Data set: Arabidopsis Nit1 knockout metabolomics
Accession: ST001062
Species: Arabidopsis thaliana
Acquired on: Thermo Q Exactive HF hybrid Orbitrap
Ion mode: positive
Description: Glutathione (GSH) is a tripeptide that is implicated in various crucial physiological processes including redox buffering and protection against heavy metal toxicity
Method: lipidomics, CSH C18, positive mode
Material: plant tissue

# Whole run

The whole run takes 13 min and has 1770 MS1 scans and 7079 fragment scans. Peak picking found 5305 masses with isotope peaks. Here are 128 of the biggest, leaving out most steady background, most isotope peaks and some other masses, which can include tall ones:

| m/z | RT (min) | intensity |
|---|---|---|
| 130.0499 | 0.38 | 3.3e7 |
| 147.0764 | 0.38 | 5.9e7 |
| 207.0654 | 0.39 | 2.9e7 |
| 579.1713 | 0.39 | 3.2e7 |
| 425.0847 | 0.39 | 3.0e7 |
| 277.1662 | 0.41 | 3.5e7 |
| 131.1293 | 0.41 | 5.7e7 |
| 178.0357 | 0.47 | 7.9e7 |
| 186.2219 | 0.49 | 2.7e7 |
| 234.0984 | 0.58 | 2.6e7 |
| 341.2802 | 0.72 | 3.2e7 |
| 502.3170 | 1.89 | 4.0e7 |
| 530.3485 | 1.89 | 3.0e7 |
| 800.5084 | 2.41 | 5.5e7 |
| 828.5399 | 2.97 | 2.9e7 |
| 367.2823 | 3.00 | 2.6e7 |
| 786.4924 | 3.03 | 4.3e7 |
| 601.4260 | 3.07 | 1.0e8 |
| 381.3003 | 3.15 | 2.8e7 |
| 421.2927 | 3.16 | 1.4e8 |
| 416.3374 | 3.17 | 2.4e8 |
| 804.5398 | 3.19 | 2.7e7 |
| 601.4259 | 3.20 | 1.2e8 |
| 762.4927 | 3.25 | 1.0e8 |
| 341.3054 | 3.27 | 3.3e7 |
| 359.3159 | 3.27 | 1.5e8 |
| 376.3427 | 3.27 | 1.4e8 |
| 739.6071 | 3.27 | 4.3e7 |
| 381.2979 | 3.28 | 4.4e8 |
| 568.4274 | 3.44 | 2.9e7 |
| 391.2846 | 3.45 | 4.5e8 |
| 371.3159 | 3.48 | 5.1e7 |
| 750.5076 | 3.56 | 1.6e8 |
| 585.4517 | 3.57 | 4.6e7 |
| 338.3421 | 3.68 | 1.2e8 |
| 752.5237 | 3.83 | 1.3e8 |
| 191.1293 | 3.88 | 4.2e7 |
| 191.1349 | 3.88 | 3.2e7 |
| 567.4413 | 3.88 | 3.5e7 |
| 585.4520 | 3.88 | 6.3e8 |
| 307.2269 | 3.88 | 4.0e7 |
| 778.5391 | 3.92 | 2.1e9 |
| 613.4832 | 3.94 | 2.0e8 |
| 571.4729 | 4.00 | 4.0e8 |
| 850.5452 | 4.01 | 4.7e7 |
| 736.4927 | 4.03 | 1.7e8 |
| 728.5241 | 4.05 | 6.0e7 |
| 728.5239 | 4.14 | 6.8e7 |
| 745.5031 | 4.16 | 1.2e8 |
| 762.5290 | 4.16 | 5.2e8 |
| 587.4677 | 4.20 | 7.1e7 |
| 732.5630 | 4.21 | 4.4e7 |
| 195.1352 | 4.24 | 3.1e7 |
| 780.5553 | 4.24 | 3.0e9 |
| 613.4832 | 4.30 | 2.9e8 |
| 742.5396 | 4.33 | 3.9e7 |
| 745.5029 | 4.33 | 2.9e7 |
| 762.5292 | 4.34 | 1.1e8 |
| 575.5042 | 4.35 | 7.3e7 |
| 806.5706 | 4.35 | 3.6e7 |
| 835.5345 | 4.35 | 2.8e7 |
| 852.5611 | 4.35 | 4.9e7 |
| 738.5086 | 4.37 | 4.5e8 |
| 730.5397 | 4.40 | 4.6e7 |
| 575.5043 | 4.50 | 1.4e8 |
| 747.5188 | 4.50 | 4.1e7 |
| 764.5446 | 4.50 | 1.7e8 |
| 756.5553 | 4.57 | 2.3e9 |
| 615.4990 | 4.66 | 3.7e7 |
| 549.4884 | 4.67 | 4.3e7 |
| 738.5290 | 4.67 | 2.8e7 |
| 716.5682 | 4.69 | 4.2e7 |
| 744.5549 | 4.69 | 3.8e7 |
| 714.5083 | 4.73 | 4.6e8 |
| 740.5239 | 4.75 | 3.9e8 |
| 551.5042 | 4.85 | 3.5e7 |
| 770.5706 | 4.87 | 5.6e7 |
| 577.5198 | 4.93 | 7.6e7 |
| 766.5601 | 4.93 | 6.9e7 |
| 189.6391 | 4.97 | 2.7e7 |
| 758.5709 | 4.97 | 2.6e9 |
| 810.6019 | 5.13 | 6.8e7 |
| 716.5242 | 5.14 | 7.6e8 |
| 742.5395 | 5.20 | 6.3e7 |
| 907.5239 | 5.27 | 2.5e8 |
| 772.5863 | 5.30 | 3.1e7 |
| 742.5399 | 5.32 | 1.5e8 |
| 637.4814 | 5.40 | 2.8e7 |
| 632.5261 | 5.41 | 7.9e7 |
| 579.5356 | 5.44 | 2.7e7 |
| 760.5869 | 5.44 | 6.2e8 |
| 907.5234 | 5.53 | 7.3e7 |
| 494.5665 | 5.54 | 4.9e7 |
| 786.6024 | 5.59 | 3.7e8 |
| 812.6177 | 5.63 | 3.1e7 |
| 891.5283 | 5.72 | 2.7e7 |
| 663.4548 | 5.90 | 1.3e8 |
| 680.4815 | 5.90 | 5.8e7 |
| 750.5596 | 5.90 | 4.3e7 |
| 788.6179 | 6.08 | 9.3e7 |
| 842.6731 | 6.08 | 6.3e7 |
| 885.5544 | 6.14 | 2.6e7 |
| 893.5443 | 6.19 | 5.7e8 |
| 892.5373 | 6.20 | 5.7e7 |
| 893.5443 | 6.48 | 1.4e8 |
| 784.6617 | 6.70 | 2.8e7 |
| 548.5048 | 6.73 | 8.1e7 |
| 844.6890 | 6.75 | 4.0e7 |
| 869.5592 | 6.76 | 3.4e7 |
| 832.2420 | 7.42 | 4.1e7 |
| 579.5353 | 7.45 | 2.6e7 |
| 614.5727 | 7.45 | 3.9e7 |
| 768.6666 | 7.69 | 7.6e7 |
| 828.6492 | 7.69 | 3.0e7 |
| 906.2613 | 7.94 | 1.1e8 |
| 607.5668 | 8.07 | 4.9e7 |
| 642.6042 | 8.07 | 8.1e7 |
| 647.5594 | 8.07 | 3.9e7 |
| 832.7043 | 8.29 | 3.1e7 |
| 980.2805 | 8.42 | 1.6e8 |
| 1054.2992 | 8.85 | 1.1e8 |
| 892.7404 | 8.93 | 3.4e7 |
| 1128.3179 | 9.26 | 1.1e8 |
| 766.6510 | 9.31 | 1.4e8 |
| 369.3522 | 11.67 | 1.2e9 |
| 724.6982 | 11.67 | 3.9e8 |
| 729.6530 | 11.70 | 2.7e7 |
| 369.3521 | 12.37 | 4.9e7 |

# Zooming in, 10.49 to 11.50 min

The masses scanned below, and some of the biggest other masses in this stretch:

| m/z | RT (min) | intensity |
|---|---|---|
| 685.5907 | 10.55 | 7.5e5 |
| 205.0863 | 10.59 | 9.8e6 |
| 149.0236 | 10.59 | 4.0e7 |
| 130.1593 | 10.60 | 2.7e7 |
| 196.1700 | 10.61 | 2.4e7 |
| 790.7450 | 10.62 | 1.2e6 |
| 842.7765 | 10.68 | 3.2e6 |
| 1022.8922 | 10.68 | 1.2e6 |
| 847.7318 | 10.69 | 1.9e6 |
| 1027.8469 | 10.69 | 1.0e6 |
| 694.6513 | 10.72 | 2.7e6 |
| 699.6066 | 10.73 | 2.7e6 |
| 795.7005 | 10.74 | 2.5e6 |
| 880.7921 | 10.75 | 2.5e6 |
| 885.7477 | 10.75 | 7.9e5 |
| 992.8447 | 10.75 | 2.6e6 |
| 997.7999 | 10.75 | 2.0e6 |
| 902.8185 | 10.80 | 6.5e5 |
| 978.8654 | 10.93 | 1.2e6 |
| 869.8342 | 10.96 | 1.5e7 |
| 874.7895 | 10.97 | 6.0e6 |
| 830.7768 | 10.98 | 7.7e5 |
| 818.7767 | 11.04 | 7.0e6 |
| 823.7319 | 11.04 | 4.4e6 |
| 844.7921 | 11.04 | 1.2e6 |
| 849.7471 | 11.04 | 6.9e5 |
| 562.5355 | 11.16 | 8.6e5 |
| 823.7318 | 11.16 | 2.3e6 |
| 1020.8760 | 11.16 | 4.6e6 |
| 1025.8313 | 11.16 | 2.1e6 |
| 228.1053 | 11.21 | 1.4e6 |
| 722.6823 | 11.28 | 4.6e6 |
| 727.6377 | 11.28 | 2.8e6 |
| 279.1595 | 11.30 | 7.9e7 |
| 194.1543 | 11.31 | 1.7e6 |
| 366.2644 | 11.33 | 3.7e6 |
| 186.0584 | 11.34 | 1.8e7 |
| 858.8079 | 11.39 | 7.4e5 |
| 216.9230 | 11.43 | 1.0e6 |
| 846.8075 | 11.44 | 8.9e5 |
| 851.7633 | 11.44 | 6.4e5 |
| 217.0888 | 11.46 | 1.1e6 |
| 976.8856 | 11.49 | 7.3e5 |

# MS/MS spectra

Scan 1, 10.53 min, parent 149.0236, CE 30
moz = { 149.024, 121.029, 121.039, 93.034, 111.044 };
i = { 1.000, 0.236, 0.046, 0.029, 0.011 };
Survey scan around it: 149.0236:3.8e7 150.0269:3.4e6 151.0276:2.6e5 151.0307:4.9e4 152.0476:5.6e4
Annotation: Composition C8H5O3+; not identified further. Confidence 1.00.
Peak assignments: 149.024: C8H5O3+ (precursor); 121.029: C7H5O2+ loss of CO; 93.034: C6H5O+ loss of C2O2

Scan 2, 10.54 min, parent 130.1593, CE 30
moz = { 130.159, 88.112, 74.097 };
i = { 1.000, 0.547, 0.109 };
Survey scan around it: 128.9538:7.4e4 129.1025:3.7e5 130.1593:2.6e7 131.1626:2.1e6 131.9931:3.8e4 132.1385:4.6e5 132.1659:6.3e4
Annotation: Composition C8H20N+; not identified further. Confidence 1.00.
Peak assignments: 130.159: C8H20N+ (precursor); 88.112: C5H14N+ loss of C3H6; 74.097: C4H12N+ loss of C4H8

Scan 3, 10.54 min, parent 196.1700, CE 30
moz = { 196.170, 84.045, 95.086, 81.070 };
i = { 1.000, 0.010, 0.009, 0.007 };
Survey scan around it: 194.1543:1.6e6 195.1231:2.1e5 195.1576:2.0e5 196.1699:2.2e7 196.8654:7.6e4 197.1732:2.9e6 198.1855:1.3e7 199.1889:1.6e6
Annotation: Composition C12H22NO+; not identified further. Confidence 1.00.
Peak assignments: 196.170: C12H22NO+ (precursor); 95.086: C7H11+ loss of C5H11NO; 84.045: C4H6NO+ loss of C8H16; 81.070: C6H9+ loss of C6H13NO

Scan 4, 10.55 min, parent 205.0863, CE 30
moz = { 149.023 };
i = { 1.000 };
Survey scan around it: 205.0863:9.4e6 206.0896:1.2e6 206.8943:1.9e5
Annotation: Composition C12H13O3+; not identified further. Confidence 0.96.
Peak assignments: 149.023: C8H5O3+ loss of C4H8

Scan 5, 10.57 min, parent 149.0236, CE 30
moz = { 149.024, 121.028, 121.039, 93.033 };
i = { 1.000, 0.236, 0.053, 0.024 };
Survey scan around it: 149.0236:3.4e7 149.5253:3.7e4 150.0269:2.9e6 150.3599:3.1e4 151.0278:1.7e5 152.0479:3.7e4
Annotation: Composition C8H5O3+; not identified further. Confidence 1.00.
Peak assignments: 149.024: C8H5O3+ (precursor); 121.028: C7H5O2+ loss of CO; 93.033: C6H5O+ loss of C2O2

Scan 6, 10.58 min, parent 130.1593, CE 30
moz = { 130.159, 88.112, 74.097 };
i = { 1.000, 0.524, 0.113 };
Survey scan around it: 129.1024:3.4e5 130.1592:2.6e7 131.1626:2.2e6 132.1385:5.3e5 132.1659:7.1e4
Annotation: Composition C8H20N+; not identified further. Confidence 1.00.
Peak assignments: 130.159: C8H20N+ (precursor); 88.112: C5H14N+ loss of C3H6; 74.097: C4H12N+ loss of C4H8

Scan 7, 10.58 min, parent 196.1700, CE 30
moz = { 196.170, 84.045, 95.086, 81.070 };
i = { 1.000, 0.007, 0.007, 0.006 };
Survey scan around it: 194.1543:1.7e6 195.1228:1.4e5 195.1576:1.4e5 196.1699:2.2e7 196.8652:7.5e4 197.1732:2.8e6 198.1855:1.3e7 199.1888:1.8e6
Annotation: Composition C12H22NO+; not identified further. Confidence 1.00.
Peak assignments: 196.170: C12H22NO+ (precursor); 95.086: C7H11+ loss of C5H11NO; 84.045: C4H6NO+ loss of C8H16; 81.070: C6H9+ loss of C6H13NO

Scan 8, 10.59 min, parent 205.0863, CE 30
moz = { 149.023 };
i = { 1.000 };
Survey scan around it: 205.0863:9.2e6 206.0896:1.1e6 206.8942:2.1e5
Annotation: Composition C12H13O3+; not identified further. Confidence 0.97.
Peak assignments: 149.023: C8H5O3+ loss of C4H8

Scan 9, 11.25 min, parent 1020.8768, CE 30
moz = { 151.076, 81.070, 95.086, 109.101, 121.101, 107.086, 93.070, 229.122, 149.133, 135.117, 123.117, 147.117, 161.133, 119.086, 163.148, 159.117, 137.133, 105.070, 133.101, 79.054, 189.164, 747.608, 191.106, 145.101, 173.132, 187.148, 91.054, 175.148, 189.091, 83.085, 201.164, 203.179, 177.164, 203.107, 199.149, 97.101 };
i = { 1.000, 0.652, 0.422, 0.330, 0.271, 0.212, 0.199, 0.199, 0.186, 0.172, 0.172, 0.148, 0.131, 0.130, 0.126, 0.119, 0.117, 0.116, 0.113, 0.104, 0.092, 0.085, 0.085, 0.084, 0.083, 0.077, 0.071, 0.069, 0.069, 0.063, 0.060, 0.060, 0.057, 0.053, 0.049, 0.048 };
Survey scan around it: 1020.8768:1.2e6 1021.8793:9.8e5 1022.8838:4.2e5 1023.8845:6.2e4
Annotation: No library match. No formula scored well. Small ions: 163.148 C12H19+, 161.133 C12H17+, 159.117 C12H15+, 151.076 C9H11O2+, 149.133 C11H17+, 147.117 C11H15+, 145.101 C11H13+, 137.133 C10H17+, 135.117 C10H15+, 133.101 C10H13+, 123.117 C9H15+, 121.101 C9H13+, 119.086 C9H11+, 109.101 C8H13+, 107.086 C8H11+, 105.070 C8H9+, 95.086 C7H11+, 93.070 C7H9+, 91.054 C7H7+, 83.085 C6H11+, 81.070 C6H9+, 79.054 C6H7+.

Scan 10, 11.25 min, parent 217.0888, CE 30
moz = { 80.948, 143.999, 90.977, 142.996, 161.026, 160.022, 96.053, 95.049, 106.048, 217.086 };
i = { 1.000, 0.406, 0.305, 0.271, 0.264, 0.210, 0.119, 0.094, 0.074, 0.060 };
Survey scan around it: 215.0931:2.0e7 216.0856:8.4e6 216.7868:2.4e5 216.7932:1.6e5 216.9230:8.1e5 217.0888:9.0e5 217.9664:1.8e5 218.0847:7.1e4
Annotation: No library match. No formula scored well. Small ions: 95.049 C6H7O+. The spectrum may be mixed.

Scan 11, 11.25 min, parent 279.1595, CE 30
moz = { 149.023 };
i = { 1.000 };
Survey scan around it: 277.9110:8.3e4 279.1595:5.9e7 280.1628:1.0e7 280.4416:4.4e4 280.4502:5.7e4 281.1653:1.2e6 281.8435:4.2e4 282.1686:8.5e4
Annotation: [M+H]+ of C16H22O4; a weak lead is Dibutyl phthalate, CCCCOC(=O)c1ccccc1C(=O)OCCCC or something close to it. Confidence 0.61.
Peak assignments: 149.023: C8H5O3+ loss of C8H18O
Chance of each structure for C16H22O4 [M+H]+: Dibutyl phthalate, CCCCOC(=O)c1ccccc1C(=O)OCCCC (47%); Diisobutyl phthalate, CC(C)COC(=O)c1ccccc1C(=O)OCC(C)C (7%); Octyl hydrogen phthalate, CCCCCCCCOC(=O)c1ccccc1C(=O)O (6%); MEHP, CCCCC(CC)COC(=O)c1ccccc1C(=O)O (4%); none of these (36%)

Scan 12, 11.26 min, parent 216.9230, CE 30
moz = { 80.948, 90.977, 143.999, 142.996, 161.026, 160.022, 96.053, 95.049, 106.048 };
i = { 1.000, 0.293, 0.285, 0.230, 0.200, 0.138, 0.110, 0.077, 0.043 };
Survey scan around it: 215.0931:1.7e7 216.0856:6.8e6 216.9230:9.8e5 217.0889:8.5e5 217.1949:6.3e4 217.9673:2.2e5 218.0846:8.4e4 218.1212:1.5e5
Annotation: Likely salt cluster ion: C2O2ClF3Na3+. Confidence 0.97.

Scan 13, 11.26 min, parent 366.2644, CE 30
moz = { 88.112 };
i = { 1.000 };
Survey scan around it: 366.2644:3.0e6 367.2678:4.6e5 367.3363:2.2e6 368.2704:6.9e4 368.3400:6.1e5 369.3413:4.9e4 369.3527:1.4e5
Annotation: Tentative composition C21H36NO4+. Confidence 0.86.
Peak assignments: 88.112: C5H14N+

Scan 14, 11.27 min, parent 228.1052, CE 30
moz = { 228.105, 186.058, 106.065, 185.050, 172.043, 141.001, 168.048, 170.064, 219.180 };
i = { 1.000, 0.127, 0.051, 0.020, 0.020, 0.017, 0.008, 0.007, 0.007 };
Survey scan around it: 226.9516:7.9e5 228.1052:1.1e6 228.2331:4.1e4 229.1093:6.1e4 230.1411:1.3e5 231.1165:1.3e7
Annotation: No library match. Tentative formulas, best first: C11H18NO2S+ 0.75. Top candidate: [M+H]+ of C11H17NO2S. Under C11H18NO2S+: assigned product ions: 186.058 C8H12NO2S+, 172.043 C7H10NO2S+, 170.064 C8H12NOS+, 168.048 C8H10NOS+, 141.001 C6H5O2S+, 106.065 C7H8N+. Precursor loses C3H6 to 186.058, C4H8 to 172.043.

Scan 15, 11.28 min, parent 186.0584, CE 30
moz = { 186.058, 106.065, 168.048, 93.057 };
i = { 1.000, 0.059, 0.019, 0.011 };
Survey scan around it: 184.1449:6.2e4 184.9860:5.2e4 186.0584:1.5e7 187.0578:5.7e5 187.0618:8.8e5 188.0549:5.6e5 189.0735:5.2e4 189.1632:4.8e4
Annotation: Tentative composition C8H12NO2S+. The call may need more than this one scan. Confidence 0.78.
Peak assignments: 186.058: C8H12NO2S+ (precursor); 168.048: C8H10NOS+ loss of H2O; 106.065: C7H8N+ loss of CH4O2S; 93.057: C6H7N+•

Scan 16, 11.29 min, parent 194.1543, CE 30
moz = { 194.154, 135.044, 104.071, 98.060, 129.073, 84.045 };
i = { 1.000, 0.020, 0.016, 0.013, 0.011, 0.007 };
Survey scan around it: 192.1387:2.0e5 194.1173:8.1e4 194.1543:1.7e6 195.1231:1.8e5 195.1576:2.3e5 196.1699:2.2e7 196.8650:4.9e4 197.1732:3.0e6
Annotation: Tentative composition C12H20NO+. The call may need more than this one scan.

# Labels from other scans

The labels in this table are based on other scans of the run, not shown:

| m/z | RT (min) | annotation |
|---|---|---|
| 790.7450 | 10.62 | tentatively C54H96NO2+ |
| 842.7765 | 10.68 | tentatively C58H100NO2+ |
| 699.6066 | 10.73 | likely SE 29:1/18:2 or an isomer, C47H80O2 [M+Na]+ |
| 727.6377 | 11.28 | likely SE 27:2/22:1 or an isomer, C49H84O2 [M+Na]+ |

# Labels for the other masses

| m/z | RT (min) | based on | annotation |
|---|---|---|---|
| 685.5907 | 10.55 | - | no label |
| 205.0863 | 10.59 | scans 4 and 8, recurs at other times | C12H13O3+ (perhaps background, or a peak's tail) |
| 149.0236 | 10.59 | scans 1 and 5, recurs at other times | C8H5O3+ (perhaps background, or a peak's tail) |
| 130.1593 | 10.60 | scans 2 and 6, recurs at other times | C8H20N+ (perhaps background, or a peak's tail) |
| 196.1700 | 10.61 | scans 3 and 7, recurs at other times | C12H22NO+ (perhaps background, or a peak's tail) |
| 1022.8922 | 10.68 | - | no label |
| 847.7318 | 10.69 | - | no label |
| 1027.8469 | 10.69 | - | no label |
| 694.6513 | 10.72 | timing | probably [M+NH4]+ of the molecule that gives 699.6066 (likely SE 29:1/18:2 or an isomer) |
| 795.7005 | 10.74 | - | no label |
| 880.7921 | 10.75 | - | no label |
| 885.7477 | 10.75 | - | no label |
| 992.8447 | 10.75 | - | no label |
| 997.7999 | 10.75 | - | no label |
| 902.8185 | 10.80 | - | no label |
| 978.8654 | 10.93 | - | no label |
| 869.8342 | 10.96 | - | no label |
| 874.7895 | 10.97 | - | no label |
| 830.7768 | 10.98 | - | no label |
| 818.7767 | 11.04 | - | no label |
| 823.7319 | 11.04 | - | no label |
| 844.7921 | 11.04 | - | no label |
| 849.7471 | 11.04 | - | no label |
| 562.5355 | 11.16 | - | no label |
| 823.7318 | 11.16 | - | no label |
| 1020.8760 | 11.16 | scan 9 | no label |
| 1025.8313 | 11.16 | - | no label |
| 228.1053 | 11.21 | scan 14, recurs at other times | no label (perhaps background, or a peak's tail) |
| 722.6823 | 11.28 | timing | probably [M+NH4]+ of the molecule that gives 727.6377 (likely SE 27:2/22:1 or an isomer) |
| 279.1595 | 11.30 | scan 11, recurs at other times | tentatively Dibutyl phthalate or an isomer, C16H22O4 [M+H]+, usually a lab contaminant (perhaps background, or a peak's tail) |
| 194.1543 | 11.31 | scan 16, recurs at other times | tentatively C12H20NO+ (perhaps background, or a peak's tail) |
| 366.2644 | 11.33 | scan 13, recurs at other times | tentatively C21H36NO4+ (perhaps background, or a peak's tail) |
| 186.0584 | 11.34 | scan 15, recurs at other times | tentatively C8H12NO2S+ (perhaps background, or a peak's tail) |
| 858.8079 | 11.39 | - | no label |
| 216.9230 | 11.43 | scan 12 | probably a salt cluster ion |
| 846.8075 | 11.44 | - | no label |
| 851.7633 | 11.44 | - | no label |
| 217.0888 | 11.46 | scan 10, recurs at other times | no label (perhaps background, or a peak's tail) |
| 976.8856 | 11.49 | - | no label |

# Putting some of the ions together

- At 10.73 min, 2 masses probably come from one molecule, likely SE 29:1/18:2 or an isomer (C47H80O2): 699.6066 [M+Na]+ and 694.6513 [M+NH4]+.
- At 11.28 min, 2 masses probably come from one molecule, likely SE 27:2/22:1 or an isomer (C49H84O2): 727.6377 [M+Na]+ and 722.6823 [M+NH4]+.